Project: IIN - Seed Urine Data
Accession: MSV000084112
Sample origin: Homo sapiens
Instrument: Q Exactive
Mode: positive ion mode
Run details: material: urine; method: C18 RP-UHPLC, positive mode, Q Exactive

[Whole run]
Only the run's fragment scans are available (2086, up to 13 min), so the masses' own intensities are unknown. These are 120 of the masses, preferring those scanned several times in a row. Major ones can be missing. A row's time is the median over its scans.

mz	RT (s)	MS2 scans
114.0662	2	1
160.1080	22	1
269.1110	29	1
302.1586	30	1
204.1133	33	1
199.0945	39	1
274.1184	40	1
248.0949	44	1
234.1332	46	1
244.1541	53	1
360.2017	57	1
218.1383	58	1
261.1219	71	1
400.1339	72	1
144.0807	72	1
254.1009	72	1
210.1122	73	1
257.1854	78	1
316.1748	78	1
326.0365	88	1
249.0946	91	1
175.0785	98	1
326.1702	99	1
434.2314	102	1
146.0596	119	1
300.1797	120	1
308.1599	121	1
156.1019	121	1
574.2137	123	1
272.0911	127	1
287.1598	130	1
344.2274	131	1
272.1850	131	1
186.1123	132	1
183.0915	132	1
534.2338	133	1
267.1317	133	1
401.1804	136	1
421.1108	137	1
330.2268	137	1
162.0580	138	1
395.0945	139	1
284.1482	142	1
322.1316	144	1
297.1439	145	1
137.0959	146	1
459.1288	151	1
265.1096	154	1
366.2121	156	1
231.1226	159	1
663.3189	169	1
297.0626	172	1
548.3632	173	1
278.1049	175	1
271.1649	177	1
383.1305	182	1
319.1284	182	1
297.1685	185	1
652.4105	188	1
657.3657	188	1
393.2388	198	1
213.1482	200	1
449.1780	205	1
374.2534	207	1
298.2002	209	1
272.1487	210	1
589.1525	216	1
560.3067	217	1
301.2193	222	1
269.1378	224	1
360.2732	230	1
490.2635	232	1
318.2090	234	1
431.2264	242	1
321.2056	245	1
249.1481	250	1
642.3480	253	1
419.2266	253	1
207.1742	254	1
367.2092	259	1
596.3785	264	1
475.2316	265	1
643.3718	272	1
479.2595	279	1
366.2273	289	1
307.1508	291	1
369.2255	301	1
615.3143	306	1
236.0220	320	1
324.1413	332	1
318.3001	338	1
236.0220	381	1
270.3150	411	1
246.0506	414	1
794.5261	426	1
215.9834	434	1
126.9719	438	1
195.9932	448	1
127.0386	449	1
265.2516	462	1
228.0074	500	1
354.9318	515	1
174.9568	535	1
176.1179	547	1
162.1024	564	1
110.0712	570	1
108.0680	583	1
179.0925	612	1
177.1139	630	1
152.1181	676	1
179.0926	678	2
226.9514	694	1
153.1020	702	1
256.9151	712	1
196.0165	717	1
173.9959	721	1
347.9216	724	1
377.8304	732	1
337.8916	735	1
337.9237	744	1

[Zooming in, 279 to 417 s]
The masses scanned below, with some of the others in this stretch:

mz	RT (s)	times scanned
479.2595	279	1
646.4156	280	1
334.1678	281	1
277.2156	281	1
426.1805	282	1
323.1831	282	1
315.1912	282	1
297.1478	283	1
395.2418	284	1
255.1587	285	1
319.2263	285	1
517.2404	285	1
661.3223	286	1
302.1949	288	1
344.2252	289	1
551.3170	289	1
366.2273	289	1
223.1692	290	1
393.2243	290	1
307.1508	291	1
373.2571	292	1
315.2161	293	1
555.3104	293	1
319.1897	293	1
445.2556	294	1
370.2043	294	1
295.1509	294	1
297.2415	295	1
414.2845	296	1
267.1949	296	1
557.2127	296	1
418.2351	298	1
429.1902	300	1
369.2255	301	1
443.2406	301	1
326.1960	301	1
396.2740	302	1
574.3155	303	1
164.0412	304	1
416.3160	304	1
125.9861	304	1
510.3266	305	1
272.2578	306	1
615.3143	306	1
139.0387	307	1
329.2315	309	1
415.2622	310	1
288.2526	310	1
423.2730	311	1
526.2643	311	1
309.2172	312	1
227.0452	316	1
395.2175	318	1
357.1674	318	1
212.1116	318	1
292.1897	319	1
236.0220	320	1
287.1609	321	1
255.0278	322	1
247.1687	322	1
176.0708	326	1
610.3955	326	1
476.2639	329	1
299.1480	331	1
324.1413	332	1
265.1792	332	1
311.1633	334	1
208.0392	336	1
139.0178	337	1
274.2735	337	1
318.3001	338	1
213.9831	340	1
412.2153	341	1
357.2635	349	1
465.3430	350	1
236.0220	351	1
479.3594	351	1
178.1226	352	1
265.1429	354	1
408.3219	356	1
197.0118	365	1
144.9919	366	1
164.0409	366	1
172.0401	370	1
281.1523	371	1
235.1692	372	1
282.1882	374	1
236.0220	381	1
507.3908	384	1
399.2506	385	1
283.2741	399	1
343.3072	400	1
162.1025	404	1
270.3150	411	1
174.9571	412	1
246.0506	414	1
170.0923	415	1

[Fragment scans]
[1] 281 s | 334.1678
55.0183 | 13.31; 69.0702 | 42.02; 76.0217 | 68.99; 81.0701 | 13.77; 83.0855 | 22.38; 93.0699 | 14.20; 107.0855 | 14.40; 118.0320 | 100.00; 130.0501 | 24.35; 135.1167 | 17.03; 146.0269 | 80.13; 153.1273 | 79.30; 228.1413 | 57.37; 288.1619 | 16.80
C15H28NO5S+; most likely C15H27NO5S as [M+H]+. No structure assigned. Confidence 0.99. Likely class: Carboxylic acids and derivatives.
Assigned peaks:
- 288.1619 C14H26NO3S+ (CH2O2 lost)
- 228.1413 C12H22NOS+ (C3H6O4 lost)
- 153.1273 C10H17O+ (C5H11NO4S lost)
- 146.0269 C5H8NO2S+ (C10H20O3 lost)
- 135.1167 C10H15+ (C5H13NO5S lost)
- 130.0501 C5H8NO3+
- 118.0320 C4H8NOS+
- 107.0855 C8H11+
- 93.0699 C7H9+
- 83.0855 C6H11+
- 81.0701 C6H9+
- 76.0217 C2H6NS+
- 69.0702 C5H9+
- 55.0183 C3H3O+
Ranked candidates for C15H27NO5S [M+H]+:
- CCCCCCCC(CC(=O)O)SCC(NC(C)=O)C(=O)O (in silico) (11%)
- CCCCCCCC(O)CC(=O)SCC(NC(C)=O)C(=O)O (in silico) (4%)
- other (85%)

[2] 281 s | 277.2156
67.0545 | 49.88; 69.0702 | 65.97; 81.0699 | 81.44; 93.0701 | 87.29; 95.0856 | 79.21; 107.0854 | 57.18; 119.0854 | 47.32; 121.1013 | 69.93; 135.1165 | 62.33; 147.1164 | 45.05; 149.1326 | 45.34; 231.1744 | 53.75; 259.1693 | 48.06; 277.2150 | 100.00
Ion formula C18H29O2+; adduct and structure open. Confidence 1.00.
Assigned peaks:
- 277.2150 C18H29O2+ precursor
- 231.1744 C16H23O+ (C2H6O lost)
- 149.1326 C11H17+ (C7H12O2 lost)
- 147.1164 C11H15+ (C7H14O2 lost)
- 135.1165 C10H15+ (C8H14O2 lost)
- 121.1013 C9H13+ (C9H16O2 lost)
- 119.0854 C9H11+ (C9H18O2 lost)
- 107.0854 C8H11+ (C10H18O2 lost)
- 95.0856 C7H11+ (C11H18O2 lost)
- 93.0701 C7H9+ (C11H20O2 lost)
- 81.0699 C6H9+ (C12H20O2 lost)
- 69.0702 C5H9+
- 67.0545 C5H7+

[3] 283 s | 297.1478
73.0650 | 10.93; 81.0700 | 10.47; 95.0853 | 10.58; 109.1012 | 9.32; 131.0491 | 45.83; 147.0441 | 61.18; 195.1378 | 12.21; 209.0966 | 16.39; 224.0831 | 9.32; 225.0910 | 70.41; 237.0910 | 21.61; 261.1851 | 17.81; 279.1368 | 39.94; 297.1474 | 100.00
Ion formula probably C19H21O3+. Confidence 0.59.
Assigned peaks:
- 297.1474 C19H21O3+ precursor
- 279.1368 C19H19O2+ (H2O lost)
- 237.0910 C16H13O2+ (C3H8O lost)
- 225.0910 C15H13O2+ (C4H8O lost)
- 224.0831 C15H12O2+•
- 209.0966 C15H13O+ (C4H8O2 lost)
- 147.0441 C9H7O2+ (C10H14O lost)
- 131.0491 C9H7O+ (C10H14O2 lost)
- 109.1012 C8H13+ (C11H8O3 lost)
- 95.0853 C7H11+
- 81.0700 C6H9+
- 73.0650 C4H9O+

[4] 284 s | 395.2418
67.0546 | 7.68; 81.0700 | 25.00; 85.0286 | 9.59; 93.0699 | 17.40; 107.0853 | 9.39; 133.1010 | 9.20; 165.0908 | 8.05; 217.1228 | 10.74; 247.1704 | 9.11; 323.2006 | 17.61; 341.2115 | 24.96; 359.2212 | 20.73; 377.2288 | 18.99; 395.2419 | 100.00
Ion formula probably C22H35O6+. Confidence 0.82.
Assigned peaks:
- 395.2419 C22H35O6+ precursor
- 359.2212 C22H31O4+ (2 H2O lost)
- 341.2115 C22H29O3+ (3 H2O lost)
- 323.2006 C22H27O2+
- 217.1228 C14H17O2+ (C8H18O4 lost)
- 165.0908 C10H13O2+
- 133.1010 C10H13+
- 107.0853 C8H11+
- 93.0699 C7H9+
- 85.0286 C4H5O2+
- 81.0700 C6H9+
- 67.0546 C5H7+

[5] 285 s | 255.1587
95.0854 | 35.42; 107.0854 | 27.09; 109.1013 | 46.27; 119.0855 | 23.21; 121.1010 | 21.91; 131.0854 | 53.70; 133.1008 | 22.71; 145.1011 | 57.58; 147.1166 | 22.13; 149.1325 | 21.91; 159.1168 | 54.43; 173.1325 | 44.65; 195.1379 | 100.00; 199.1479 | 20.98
Ion formula C14H23O4+; adduct and structure open. Confidence 0.98.
Assigned peaks:
- 195.1379 C12H19O2+ (C2H4O2 lost)
- 173.1325 C13H17+
- 159.1168 C12H15+
- 149.1325 C11H17+ (C3H6O4 lost)
- 147.1166 C11H15+ (C3H8O4 lost)
- 145.1011 C11H13+
- 133.1008 C10H13+ (C4H10O4 lost)
- 131.0854 C10H11+
- 121.1010 C9H13+ (C5H10O4 lost)
- 119.0855 C9H11+ (C5H12O4 lost)
- 109.1013 C8H13+ (C6H10O4 lost)
- 107.0854 C8H11+ (C6H12O4 lost)
- 95.0854 C7H11+ (C7H12O4 lost)

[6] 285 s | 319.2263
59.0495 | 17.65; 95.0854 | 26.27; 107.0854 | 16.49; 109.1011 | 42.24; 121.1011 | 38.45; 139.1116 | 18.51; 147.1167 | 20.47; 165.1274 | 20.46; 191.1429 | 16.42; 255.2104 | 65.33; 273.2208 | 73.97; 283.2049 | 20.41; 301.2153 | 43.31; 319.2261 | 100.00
Ion formula C20H31O3+; adduct and structure open. Confidence 1.00. Likely class: Prenol lipids.
Assigned peaks:
- 319.2261 C20H31O3+ precursor
- 301.2153 C20H29O2+ (H2O lost)
- 283.2049 C20H27O+ (2 H2O lost)
- 273.2208 C19H29O+ (CH2O2 lost)
- 255.2104 C19H27+ (CH2O2 + H2O lost)
- 191.1429 C13H19O+ (C7H12O2 lost)
- 165.1274 C11H17O+ (C9H14O2 lost)
- 147.1167 C11H15+ (C9H16O3 lost)
- 139.1116 C9H15O+ (C11H16O2 lost)
- 121.1011 C9H13+ (C11H18O3 lost)
- 109.1011 C8H13+
- 107.0854 C8H11+
- 95.0854 C7H11+
- 59.0495 C3H7O+

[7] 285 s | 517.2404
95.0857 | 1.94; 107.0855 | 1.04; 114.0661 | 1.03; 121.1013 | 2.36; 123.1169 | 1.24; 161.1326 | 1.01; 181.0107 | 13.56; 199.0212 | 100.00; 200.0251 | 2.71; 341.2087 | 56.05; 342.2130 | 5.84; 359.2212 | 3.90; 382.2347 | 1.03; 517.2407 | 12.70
C26H38NaO9+; most likely C26H38O9 as [M+Na]+. No structure assigned. Confidence 0.97.
Assigned peaks:
- 517.2407 C26H38NaO9+ precursor
- 341.2087 C20H30NaO3+ (C6H8O6 lost)
- 199.0212 C6H8NaO6+
- 181.0107 C6H6NaO5+

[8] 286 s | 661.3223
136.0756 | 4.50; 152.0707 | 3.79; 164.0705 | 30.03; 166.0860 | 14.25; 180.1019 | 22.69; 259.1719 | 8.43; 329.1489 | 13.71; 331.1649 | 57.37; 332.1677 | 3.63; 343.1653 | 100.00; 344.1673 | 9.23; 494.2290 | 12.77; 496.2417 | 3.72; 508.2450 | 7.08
Ion formula C36H45N4O8+; adduct and structure open. Confidence 0.99. Likely class: Tetrapyrroles and derivatives.
Assigned peaks:
- 508.2450 C28H34N3O6+ (C8H11NO2 lost)
- 494.2290 C27H32N3O6+ (C9H13NO2 lost)
- 343.1653 C19H23N2O4+
- 331.1649 C18H23N2O4+
- 329.1489 C18H21N2O4+
- 180.1019 C10H14NO2+
- 166.0860 C9H12NO2+
- 164.0705 C9H10NO2+
- 136.0756 C8H10NO+

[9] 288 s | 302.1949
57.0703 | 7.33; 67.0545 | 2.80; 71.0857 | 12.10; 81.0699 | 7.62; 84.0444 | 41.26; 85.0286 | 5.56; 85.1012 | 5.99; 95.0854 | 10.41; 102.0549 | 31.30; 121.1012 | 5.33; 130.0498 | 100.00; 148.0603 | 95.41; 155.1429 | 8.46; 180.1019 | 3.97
Level 2: Glu-C10:0 | C15H27NO5 | [M+H]+ | CCCCCCCCCC(=O)NC(CCC(=O)O)C(=O)O.
Assigned peaks:
- 155.1429 C10H19O+ (piece *C(=O)CCCCCCCCC)
- 148.0603 C5H10NO4+ (piece *NC(CCC(=O)O)C(=O)O)
- 130.0498 C5H8NO3+ (C10H20O2 lost)
- 102.0549 C4H8NO2+
- 95.0854 C7H11+
- 85.1012 C6H13+ (piece *CCCCCC)
- 84.0444 C4H6NO+
- 81.0699 C6H9+
- 71.0857 C5H11+ (piece *CCCCC)
- 67.0545 C5H7+
- 57.0703 C4H9+ (piece *CCCC)

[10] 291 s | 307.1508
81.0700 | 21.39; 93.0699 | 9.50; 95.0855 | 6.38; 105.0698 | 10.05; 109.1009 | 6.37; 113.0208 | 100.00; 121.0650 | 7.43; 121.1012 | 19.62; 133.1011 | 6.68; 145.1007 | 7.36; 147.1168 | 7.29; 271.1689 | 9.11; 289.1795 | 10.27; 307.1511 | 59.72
Ion formula probably C15H24NaO5+. Confidence 0.83.
Assigned peaks:
- 307.1511 C15H24NaO5+ precursor
- 147.1168 C11H15+ (C4H9NaO5 lost)
- 145.1007 C11H13+
- 133.1011 C10H13+ (C5H11NaO5 lost)
- 121.1012 C9H13+ (C6H11NaO5 lost)
- 121.0650 C8H9O+ (C7H15NaO4 lost)
- 113.0208 C3H6NaO3+ (C12H18O2 lost)
- 109.1009 C8H13+ (C7H11NaO5 lost)
- 105.0698 C8H9+
- 95.0855 C7H11+
- 93.0699 C7H9+
- 81.0700 C6H9+

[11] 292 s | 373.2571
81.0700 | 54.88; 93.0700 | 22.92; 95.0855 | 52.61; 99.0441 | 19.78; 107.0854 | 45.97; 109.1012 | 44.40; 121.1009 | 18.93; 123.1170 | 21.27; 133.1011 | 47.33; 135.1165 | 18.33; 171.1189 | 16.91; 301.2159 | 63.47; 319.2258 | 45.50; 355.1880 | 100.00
C20H37O6+; most likely C20H36O6 as [M+H]+. No structure assigned. Confidence 0.85.
Assigned peaks:
- 319.2258 C20H31O3+ (3 H2O lost)
- 301.2159 C20H29O2+
- 135.1165 C10H15+
- 133.1011 C10H13+
- 123.1170 C9H15+
- 121.1009 C9H13+
- 109.1012 C8H13+
- 107.0854 C8H11+
- 99.0441 C5H7O2+
- 95.0855 C7H11+
- 93.0700 C7H9+
- 81.0700 C6H9+

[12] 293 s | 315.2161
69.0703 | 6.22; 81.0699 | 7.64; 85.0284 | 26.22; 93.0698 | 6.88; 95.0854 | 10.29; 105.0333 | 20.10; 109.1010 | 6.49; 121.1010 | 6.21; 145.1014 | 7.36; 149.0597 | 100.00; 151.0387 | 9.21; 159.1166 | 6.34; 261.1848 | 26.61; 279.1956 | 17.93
Ion formula probably C17H31O5+. Confidence 0.59.
Assigned peaks:
- 279.1956 C17H27O3+ (2 H2O lost)
- 261.1848 C17H25O2+ (3 H2O lost)
- 159.1166 C12H15+
- 151.0387 C8H7O3+
- 149.0597 C9H9O2+
- 145.1014 C11H13+
- 121.1010 C9H13+ (C8H18O5 lost)
- 109.1010 C8H13+
- 105.0333 C7H5O+
- 95.0854 C7H11+
- 93.0698 C7H9+
- 85.0284 C4H5O2+
- 81.0699 C6H9+
- 69.0703 C5H9+

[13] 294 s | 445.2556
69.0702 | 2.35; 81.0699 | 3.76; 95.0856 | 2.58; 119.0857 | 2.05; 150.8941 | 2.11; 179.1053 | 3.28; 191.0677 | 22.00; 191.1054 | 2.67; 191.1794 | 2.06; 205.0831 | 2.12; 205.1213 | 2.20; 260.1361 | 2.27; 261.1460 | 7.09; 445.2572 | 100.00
Ion formula probably C24H38NaO6+. Confidence 0.83.
Assigned peaks:
- 445.2572 C24H38NaO6+ precursor
- 261.1460 C14H22NaO3+ (C10H16O3 lost)
- 205.1213 C13H17O2+
- 205.0831 C10H14NaO3+
- 191.1794 C14H23+
- 191.0677 C9H12NaO3+
- 119.0857 C9H11+
- 95.0856 C7H11+
- 81.0699 C6H9+
- 69.0702 C5H9+

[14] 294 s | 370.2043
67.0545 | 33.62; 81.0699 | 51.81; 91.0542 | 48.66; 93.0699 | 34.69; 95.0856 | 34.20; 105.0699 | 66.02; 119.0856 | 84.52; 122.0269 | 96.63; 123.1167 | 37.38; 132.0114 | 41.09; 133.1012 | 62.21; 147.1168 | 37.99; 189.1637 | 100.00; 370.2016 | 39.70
C19H32NO4S+; most likely C19H31NO4S as [M+H]+. No structure assigned. Confidence 0.91.
Assigned peaks:
- 370.2016 C19H32NO4S+ precursor
- 189.1637 C14H21+ (C5H11NO4S lost)
- 147.1168 C11H15+
- 133.1012 C10H13+
- 132.0114 C4H6NO2S+
- 123.1167 C9H15+
- 122.0269 C3H8NO2S+
- 119.0856 C9H11+
- 105.0699 C8H9+
- 95.0856 C7H11+
- 93.0699 C7H9+
- 91.0542 C7H7+
- 81.0699 C6H9+
- 67.0545 C5H7+
Ranked candidates for C19H31NO4S [M+H]+:
- CCCCCCCC=CC=CC=CC(CC(=O)O)SCC(N)C(=O)O (in silico) (14%)
- other (86%)

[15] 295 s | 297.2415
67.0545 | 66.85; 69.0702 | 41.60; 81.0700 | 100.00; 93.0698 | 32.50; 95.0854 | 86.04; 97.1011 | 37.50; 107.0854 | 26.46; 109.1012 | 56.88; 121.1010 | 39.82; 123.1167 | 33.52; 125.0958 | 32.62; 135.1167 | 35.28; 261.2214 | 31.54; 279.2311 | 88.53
Ion formula C18H33O3+; adduct and structure open. Confidence 1.00.
Assigned peaks:
- 279.2311 C18H31O2+ (H2O lost)
- 261.2214 C18H29O+ (2 H2O lost)
- 135.1167 C10H15+ (C8H18O3 lost)
- 125.0958 C8H13O+ (C10H20O2 lost)
- 123.1167 C9H15+ (C9H18O3 lost)
- 121.1010 C9H13+ (C9H20O3 lost)
- 109.1012 C8H13+ (C10H20O3 lost)
- 107.0854 C8H11+ (C10H22O3 lost)
- 97.1011 C7H13+
- 95.0854 C7H11+
- 93.0698 C7H9+
- 81.0700 C6H9+
- 69.0702 C5H9+
- 67.0545 C5H7+

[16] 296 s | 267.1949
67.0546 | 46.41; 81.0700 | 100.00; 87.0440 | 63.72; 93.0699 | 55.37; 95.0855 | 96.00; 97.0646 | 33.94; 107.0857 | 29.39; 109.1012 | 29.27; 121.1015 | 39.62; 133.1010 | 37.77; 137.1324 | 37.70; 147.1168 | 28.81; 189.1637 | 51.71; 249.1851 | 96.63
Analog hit: FA 17:2;O | [M+H-H2O]+ | delta +1.9793 | +O -CH2. That gives C16H27O3+. The scaffold is a hypothesis.
Assigned peaks:
- 147.1168 C11H15+ (C5H12O3 lost)
- 137.1324 C10H17+ (C6H10O3 lost)
- 133.1010 C10H13+ (C6H14O3 lost)
- 121.1015 C9H13+ (C7H14O3 lost)
- 109.1012 C8H13+ (C8H14O3 lost)
- 107.0857 C8H11+ (C8H16O3 lost)
- 97.0646 C6H9O+ (C10H18O2 lost)
- 95.0855 C7H11+ (C9H16O3 lost)
- 93.0699 C7H9+ (C9H18O3 lost)
- 87.0440 C4H7O2+ (C12H20O lost)
- 81.0700 C6H9+ (C10H18O3 lost)
- 67.0546 C5H7+

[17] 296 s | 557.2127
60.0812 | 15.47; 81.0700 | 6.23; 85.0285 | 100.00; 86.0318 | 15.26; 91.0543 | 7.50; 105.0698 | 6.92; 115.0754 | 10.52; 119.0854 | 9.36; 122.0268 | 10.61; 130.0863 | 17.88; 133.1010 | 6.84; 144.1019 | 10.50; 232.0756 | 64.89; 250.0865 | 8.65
Formula candidates: C28H33N2O10+ 0.16. Fragments with one fitting formula: 144.1019 C7H14NO2+, 133.1010 C10H13+, 130.0863 C6H12NO2+, 119.0854 C9H11+, 115.0754 C6H11O2+, 105.0698 C8H9+, 91.0543 C7H7+, 85.0285 C4H5O2+, 81.0700 C6H9+, 60.0812 C3H10N+. Commonly read as 85.0285 (the acylcarnitine marker), though other structures fit.

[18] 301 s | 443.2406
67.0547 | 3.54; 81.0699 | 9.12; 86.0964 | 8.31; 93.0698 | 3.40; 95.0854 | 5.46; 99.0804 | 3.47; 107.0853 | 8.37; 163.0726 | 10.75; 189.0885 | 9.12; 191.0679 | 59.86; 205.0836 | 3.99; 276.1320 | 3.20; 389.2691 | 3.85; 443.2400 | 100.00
Fragments with one fitting formula: 107.0853 C8H11+, 99.0804 C6H11O+, 95.0854 C7H11+, 93.0698 C7H9+, 86.0964 C5H12N+, 81.0699 C6H9+, 67.0547 C5H7+.

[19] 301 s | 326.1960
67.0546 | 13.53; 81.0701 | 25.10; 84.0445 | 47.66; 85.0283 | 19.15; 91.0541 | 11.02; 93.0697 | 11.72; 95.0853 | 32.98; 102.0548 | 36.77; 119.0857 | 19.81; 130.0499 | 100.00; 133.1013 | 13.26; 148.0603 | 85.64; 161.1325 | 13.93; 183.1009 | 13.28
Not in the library, but it fragments like FA 11:1 amide of glutamic acid offset by +12.0000 = +C. Ion C17H28NO5+, neutral C17H27NO5. The formula is firmer than the structure.
Assigned peaks:
- 161.1325 C12H17+ (C5H11NO5 lost)
- 148.0603 C5H10NO4+ (C12H18O lost)
- 133.1013 C10H13+ (C7H15NO5 lost)
- 130.0499 C5H8NO3+ (C12H20O2 lost)
- 119.0857 C9H11+
- 102.0548 C4H8NO2+
- 95.0853 C7H11+
- 93.0697 C7H9+
- 85.0283 C4H5O2+
- 84.0445 C4H6NO+
- 81.0701 C6H9+
- 67.0546 C5H7+

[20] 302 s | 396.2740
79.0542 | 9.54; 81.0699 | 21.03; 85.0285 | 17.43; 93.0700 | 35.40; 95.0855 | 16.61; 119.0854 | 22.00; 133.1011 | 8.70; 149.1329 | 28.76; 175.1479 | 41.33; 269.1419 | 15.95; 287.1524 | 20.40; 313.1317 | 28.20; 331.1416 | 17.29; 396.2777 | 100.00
acylcarnitine; CAR 15:3;O; C22H37NO5; [M+H]+.
Assigned peaks:
- 396.2777 C22H38NO5+ precursor
- 175.1479 C13H19+
- 149.1329 C11H17+
- 133.1011 C10H13+
- 119.0854 C9H11+
- 95.0855 C7H11+
- 93.0700 C7H9+
- 85.0285 C4H5O2+
- 81.0699 C6H9+
- 79.0542 C6H7+

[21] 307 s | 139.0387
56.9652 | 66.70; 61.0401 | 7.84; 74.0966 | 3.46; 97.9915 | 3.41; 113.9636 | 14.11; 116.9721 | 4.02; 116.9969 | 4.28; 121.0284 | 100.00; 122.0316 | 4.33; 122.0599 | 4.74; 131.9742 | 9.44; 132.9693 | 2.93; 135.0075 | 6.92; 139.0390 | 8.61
Ion formula C7H7O3+; adduct and structure open. Possibly formed in the source. Confidence 0.97.
Assigned peaks:
- 139.0390 C7H7O3+ precursor
- 121.0284 C7H5O2+ (H2O lost)

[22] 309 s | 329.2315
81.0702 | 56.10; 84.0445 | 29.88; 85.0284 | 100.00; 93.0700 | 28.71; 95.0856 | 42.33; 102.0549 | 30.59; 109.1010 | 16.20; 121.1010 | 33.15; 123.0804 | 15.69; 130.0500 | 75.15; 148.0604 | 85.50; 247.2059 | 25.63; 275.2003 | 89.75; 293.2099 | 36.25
Ion formula probably C18H33O5+. Confidence 0.59.
Assigned peaks:
- 293.2099 C18H29O3+ (2 H2O lost)
- 275.2003 C18H27O2+ (3 H2O lost)
- 247.2059 C17H27O+
- 123.0804 C8H11O+
- 121.1010 C9H13+
- 109.1010 C8H13+
- 95.0856 C7H11+
- 93.0700 C7H9+
- 85.0284 C4H5O2+
- 81.0702 C6H9+
Ranked candidates for C18H32O5 [M+H]+:
- CCCCCC1CCCCCC(O)CC(O)C(O)C=CC(=O)O1 (14%)
- other (86%)

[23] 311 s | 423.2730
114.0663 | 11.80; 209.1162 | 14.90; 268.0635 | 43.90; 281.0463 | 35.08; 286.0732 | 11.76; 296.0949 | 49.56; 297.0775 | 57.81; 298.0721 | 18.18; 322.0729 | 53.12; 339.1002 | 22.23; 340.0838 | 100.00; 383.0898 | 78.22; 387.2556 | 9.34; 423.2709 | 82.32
Fragments with one fitting formula: 114.0663 C4H8N3O+.

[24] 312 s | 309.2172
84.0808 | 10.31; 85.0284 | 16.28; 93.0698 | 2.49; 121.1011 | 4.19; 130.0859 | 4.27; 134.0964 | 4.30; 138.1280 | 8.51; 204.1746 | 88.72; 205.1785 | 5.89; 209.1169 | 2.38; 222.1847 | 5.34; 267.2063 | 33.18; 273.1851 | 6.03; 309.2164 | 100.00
C17H29N2O3+; most likely C17H28N2O3 as [M+H]+. No structure assigned. Confidence 0.90. Likely class: Carboxylic acids and derivatives.
Assigned peaks:
- 309.2164 C17H29N2O3+ precursor
- 267.2063 C15H27N2O2+ (C2H2O lost)
- 222.1847 C14H24NO+ (C3H5NO2 lost)
- 204.1746 C14H22N+ (C3H7NO3 lost)
- 138.1280 C9H16N+ (C8H13NO3 lost)
- 134.0964 C9H12N+ (C8H17NO3 lost)
- 130.0859 C6H12NO2+ (C11H17NO lost)
- 121.1011 C9H13+ (C8H16N2O3 lost)
- 85.0284 C4H5O2+
- 84.0808 C5H10N+
Ranked candidates for C17H28N2O3 [M+H]+:
- CCCCCc1cccn1CCCCC(NC(C)=O)C(=O)O (in silico) (13%)
- other (87%)

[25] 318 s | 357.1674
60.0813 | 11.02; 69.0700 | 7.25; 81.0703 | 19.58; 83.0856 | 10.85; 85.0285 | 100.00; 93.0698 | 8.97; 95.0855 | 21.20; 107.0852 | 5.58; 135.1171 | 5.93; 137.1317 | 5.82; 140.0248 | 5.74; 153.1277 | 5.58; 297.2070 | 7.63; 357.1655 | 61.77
Ion formula probably C19H26NaO5+. This ion alone may not settle the call. Confidence 0.71.
Assigned peaks:
- 357.1655 C19H26NaO5+ precursor
- 153.1277 C10H17O+
- 137.1317 C10H17+
- 135.1171 C10H15+
- 107.0852 C8H11+
- 95.0855 C7H11+
- 93.0698 C7H9+
- 85.0285 C4H5O2+
- 83.0856 C6H11+
- 81.0703 C6H9+
- 69.0700 C5H9+

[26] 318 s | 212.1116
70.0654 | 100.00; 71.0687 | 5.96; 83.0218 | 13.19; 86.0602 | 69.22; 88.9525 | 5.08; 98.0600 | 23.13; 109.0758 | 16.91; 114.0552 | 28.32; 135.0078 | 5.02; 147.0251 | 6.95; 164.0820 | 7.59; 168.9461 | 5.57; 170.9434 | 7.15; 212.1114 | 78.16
Fragments with one fitting formula: 98.0600 C5H8NO+, 86.0602 C4H8NO+, 70.0654 C4H8N+. Commonly read as 70.0654 (proline immonium), though other structures fit.

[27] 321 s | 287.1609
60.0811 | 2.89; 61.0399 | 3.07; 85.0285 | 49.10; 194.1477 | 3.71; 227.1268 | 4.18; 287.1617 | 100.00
Ion formula probably C16H24NaO3+. This ion alone may not settle the call. Confidence 0.89.
Assigned peaks:
- 287.1617 C16H24NaO3+ precursor
- 85.0285 C4H5O2+

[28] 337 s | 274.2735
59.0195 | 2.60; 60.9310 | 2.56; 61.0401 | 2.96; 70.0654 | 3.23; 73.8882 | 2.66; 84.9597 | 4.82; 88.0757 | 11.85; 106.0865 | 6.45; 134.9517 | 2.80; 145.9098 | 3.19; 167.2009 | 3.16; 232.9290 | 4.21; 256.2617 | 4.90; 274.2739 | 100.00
Ion formula C16H36NO2+; adduct and structure open.

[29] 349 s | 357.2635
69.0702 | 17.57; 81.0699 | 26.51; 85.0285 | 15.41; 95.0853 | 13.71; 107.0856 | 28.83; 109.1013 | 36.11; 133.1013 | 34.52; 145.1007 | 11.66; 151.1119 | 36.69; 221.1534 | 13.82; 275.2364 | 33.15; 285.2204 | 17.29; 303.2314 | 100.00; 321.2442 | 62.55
C20H37O5+; most likely C20H36O5 as [M+H]+. No structure assigned. Confidence 0.85.
Assigned peaks:
- 303.2314 C20H31O2+ (3 H2O lost)
- 285.2204 C20H29O+
- 275.2364 C19H31O+
- 151.1119 C10H15O+
- 145.1007 C11H13+
- 133.1013 C10H13+
- 109.1013 C8H13+
- 107.0856 C8H11+
- 95.0853 C7H11+
- 85.0285 C4H5O2+
- 81.0699 C6H9+
- 69.0702 C5H9+
Ranked candidates for C20H36O5 [M+H]+:
- 13,14-dihydro Prostaglandin E1, CCCCCC(O)CCC1C(O)CC(=O)C1CCCCCCC(=O)O (17%)
- other (83%)

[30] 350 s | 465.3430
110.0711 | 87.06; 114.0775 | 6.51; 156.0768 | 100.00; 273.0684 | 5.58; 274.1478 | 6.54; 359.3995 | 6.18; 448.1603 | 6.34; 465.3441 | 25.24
C25H45N4O4+; most likely C25H44N4O4 as [M+H]+. No structure assigned. Confidence 0.82.
Assigned peaks:
- 465.3441 C25H45N4O4+ precursor
- 156.0768 C6H10N3O2+
- 110.0711 C5H8N3+
Ranked candidates for C25H44N4O4 [M+H]+:
- CCCCCCCCCCCCCCCC(=O)NCCC(=O)NC(Cc1cnc[nH]1)C(=O)O (20%)
- CCCCCCCCCCCCCC(=O)NC(C(=O)NC(Cc1cnc[nH]1)C(=O)O)C(C)C (in silico) (4%)
- other (76%)

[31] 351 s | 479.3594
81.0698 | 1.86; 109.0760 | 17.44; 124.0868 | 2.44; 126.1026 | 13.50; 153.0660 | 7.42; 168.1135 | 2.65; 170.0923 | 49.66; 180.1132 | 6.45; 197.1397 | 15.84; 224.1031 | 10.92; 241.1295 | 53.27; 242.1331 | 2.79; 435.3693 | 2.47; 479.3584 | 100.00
Likely CCCCCCCCCCCCCCCC(=O)NCCC(=O)NC(Cc1cncn1C)C(=O)O or a close isomer (C26H46N4O4, [M+H]+). Confidence 0.76.
Assigned peaks:
- 479.3584 C26H47N4O4+ precursor
- 435.3693 C25H47N4O2+ (CO2 lost)
- 241.1295 C10H17N4O3+
- 224.1031 C10H14N3O3+
- 197.1397 C9H17N4O+
- 180.1132 C9H14N3O+
- 170.0923 C7H12N3O2+
- 168.1135 C8H14N3O+
- 153.0660 C7H9N2O2+
- 126.1026 C6H12N3+
- 124.0868 C6H10N3+
- 109.0760 C6H9N2+

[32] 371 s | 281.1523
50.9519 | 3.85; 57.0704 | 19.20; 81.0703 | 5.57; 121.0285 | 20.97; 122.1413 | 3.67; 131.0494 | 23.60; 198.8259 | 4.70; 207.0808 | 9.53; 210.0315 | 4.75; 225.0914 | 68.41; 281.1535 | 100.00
Ion formula probably C19H21O2+. Confidence 0.71.
Assigned peaks:
- 281.1535 C19H21O2+ precursor
- 225.0914 C15H13O2+ (C4H8 lost)
- 207.0808 C15H11O+ (C4H10O lost)
- 131.0494 C9H7O+ (C10H14O lost)
- 121.0285 C7H5O2+ (C12H16 lost)
- 81.0703 C6H9+
- 57.0704 C4H9+

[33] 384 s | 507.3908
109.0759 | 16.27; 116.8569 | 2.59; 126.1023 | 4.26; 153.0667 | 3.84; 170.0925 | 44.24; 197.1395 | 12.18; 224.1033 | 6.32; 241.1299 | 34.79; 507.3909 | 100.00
Likely CCCCCCCCCCCCCCCCCC(=O)NCCC(=O)NC(Cc1cncn1C)C(=O)O or a close isomer (C28H50N4O4, [M+H]+). Confidence 0.76. Likely class: Carboxylic acids and derivatives.
Assigned peaks:
- 507.3909 C28H51N4O4+ precursor
- 241.1299 C10H17N4O3+
- 224.1033 C10H14N3O3+
- 197.1395 C9H17N4O+
- 170.0925 C7H12N3O2+
- 153.0667 C7H9N2O2+
- 126.1023 C6H12N3+
- 109.0759 C6H9N2+

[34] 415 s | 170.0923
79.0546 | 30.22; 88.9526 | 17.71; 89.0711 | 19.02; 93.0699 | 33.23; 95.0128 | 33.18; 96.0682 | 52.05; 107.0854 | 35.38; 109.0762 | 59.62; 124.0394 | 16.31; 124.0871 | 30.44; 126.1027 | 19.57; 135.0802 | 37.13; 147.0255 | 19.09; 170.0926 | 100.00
C7H12N3O2+; most likely C7H11N3O2 as [M+H]+. No structure assigned. Confidence 0.88.
Assigned peaks:
- 170.0926 C7H12N3O2+ precursor
- 126.1027 C6H12N3+ (CO2 lost)
- 124.0871 C6H10N3+ (CH2O2 lost)
- 124.0394 C6H6NO2+ (CH6N2 lost)
- 109.0762 C6H9N2+ (CH3NO2 lost)
- 95.0128 C5H3O2+ (C2H9N3 lost)
- 89.0711 C3H9N2O+ (C4H3NO lost)
- 79.0546 C6H7+ (CH5N3O2 lost)
Ranked candidates for C7H11N3O2 [M+H]+:
- 1-Methyl-L-histidine, Cn1cnc(CC(N)C(=O)O)c1 (26%)
- Ipronidazole, CC(C)c1ncc([N+](=O)[O-])n1C (16%)
- 3-methylhistidine, Cn1cncc1CC(N)C(=O)O (14%)
- other (44%)

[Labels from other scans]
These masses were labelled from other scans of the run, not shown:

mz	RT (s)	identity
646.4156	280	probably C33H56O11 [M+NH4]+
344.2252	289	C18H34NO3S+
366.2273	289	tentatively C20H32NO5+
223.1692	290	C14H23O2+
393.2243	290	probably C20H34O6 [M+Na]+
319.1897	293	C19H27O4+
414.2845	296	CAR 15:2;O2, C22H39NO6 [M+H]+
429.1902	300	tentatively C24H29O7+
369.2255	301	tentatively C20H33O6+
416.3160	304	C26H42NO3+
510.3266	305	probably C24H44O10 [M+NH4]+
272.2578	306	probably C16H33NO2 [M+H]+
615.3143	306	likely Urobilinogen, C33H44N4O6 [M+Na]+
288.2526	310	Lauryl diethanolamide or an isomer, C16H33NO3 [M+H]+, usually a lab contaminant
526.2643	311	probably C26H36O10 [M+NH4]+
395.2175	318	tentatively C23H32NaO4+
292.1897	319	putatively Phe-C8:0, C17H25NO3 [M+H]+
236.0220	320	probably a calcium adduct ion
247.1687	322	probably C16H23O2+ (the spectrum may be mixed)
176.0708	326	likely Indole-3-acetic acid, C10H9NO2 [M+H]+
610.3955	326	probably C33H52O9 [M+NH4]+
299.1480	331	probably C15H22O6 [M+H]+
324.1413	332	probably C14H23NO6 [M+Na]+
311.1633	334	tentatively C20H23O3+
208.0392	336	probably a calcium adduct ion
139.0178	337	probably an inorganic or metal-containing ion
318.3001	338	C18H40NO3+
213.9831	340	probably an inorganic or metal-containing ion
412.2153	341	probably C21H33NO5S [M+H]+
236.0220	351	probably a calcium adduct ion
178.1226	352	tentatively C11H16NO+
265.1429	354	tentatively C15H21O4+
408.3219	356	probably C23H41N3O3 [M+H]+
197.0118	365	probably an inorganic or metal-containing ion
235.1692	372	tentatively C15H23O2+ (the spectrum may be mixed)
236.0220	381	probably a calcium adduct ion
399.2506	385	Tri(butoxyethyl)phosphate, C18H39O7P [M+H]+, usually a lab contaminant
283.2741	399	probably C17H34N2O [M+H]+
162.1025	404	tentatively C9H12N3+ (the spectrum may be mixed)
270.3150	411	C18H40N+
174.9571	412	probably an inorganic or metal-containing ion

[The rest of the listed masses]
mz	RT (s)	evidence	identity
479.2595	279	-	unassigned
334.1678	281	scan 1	probably C15H27NO5S [M+H]+
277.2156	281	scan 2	C18H29O2+
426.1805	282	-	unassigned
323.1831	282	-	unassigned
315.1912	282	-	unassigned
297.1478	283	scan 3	tentatively C19H21O3+
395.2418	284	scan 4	tentatively C22H35O6+
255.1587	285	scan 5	C14H23O4+
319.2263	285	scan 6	C20H31O3+
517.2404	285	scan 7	probably C26H38O9 [M+Na]+
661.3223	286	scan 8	C36H45N4O8+
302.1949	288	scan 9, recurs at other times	putatively Glu-C10:0, C15H27NO5 [M+H]+ (perhaps background, or a peak's tail)
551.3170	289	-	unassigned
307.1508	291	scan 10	tentatively C15H24NaO5+
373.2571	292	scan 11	probably C20H36O6 [M+H]+
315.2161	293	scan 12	tentatively C17H31O5+
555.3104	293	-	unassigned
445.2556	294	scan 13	tentatively C24H38NaO6+
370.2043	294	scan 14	probably C19H31NO4S [M+H]+
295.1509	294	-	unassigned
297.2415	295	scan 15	C18H33O3+
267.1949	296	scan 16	C16H27O3+
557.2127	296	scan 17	unassigned
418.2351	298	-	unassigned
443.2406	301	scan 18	unassigned
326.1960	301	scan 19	C17H28NO5+
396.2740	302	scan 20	CAR 15:3;O, C22H37NO5 [M+H]+
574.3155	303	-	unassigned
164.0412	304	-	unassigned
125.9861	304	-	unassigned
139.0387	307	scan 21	probably C7H7O3+
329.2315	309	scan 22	tentatively C18H33O5+
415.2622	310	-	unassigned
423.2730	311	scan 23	unassigned
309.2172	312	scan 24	probably C17H28N2O3 [M+H]+
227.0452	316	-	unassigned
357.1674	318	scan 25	tentatively C19H26NaO5+
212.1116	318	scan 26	unassigned
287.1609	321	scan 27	tentatively C16H24NaO3+
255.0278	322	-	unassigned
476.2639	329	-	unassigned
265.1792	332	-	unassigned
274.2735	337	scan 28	probably C16H36NO2+
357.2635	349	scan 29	probably C20H36O5 [M+H]+
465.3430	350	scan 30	probably C25H44N4O4 [M+H]+
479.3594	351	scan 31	likely CCCCCCCCCCCCCCCC(=O)NCCC(=O)NC(Cc1cncn1C)C(=O)O or an isomer, C26H46N4O4 [M+H]+
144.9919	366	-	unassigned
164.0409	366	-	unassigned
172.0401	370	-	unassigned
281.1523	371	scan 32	tentatively C19H21O2+
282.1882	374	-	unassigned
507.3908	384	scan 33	likely CCCCCCCCCCCCCCCCCC(=O)NCCC(=O)NC(Cc1cncn1C)C(=O)O or an isomer, C28H50N4O4 [M+H]+
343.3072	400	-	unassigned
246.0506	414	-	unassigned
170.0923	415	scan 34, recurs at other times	probably C7H11N3O2 [M+H]+ (perhaps background, or a peak's tail)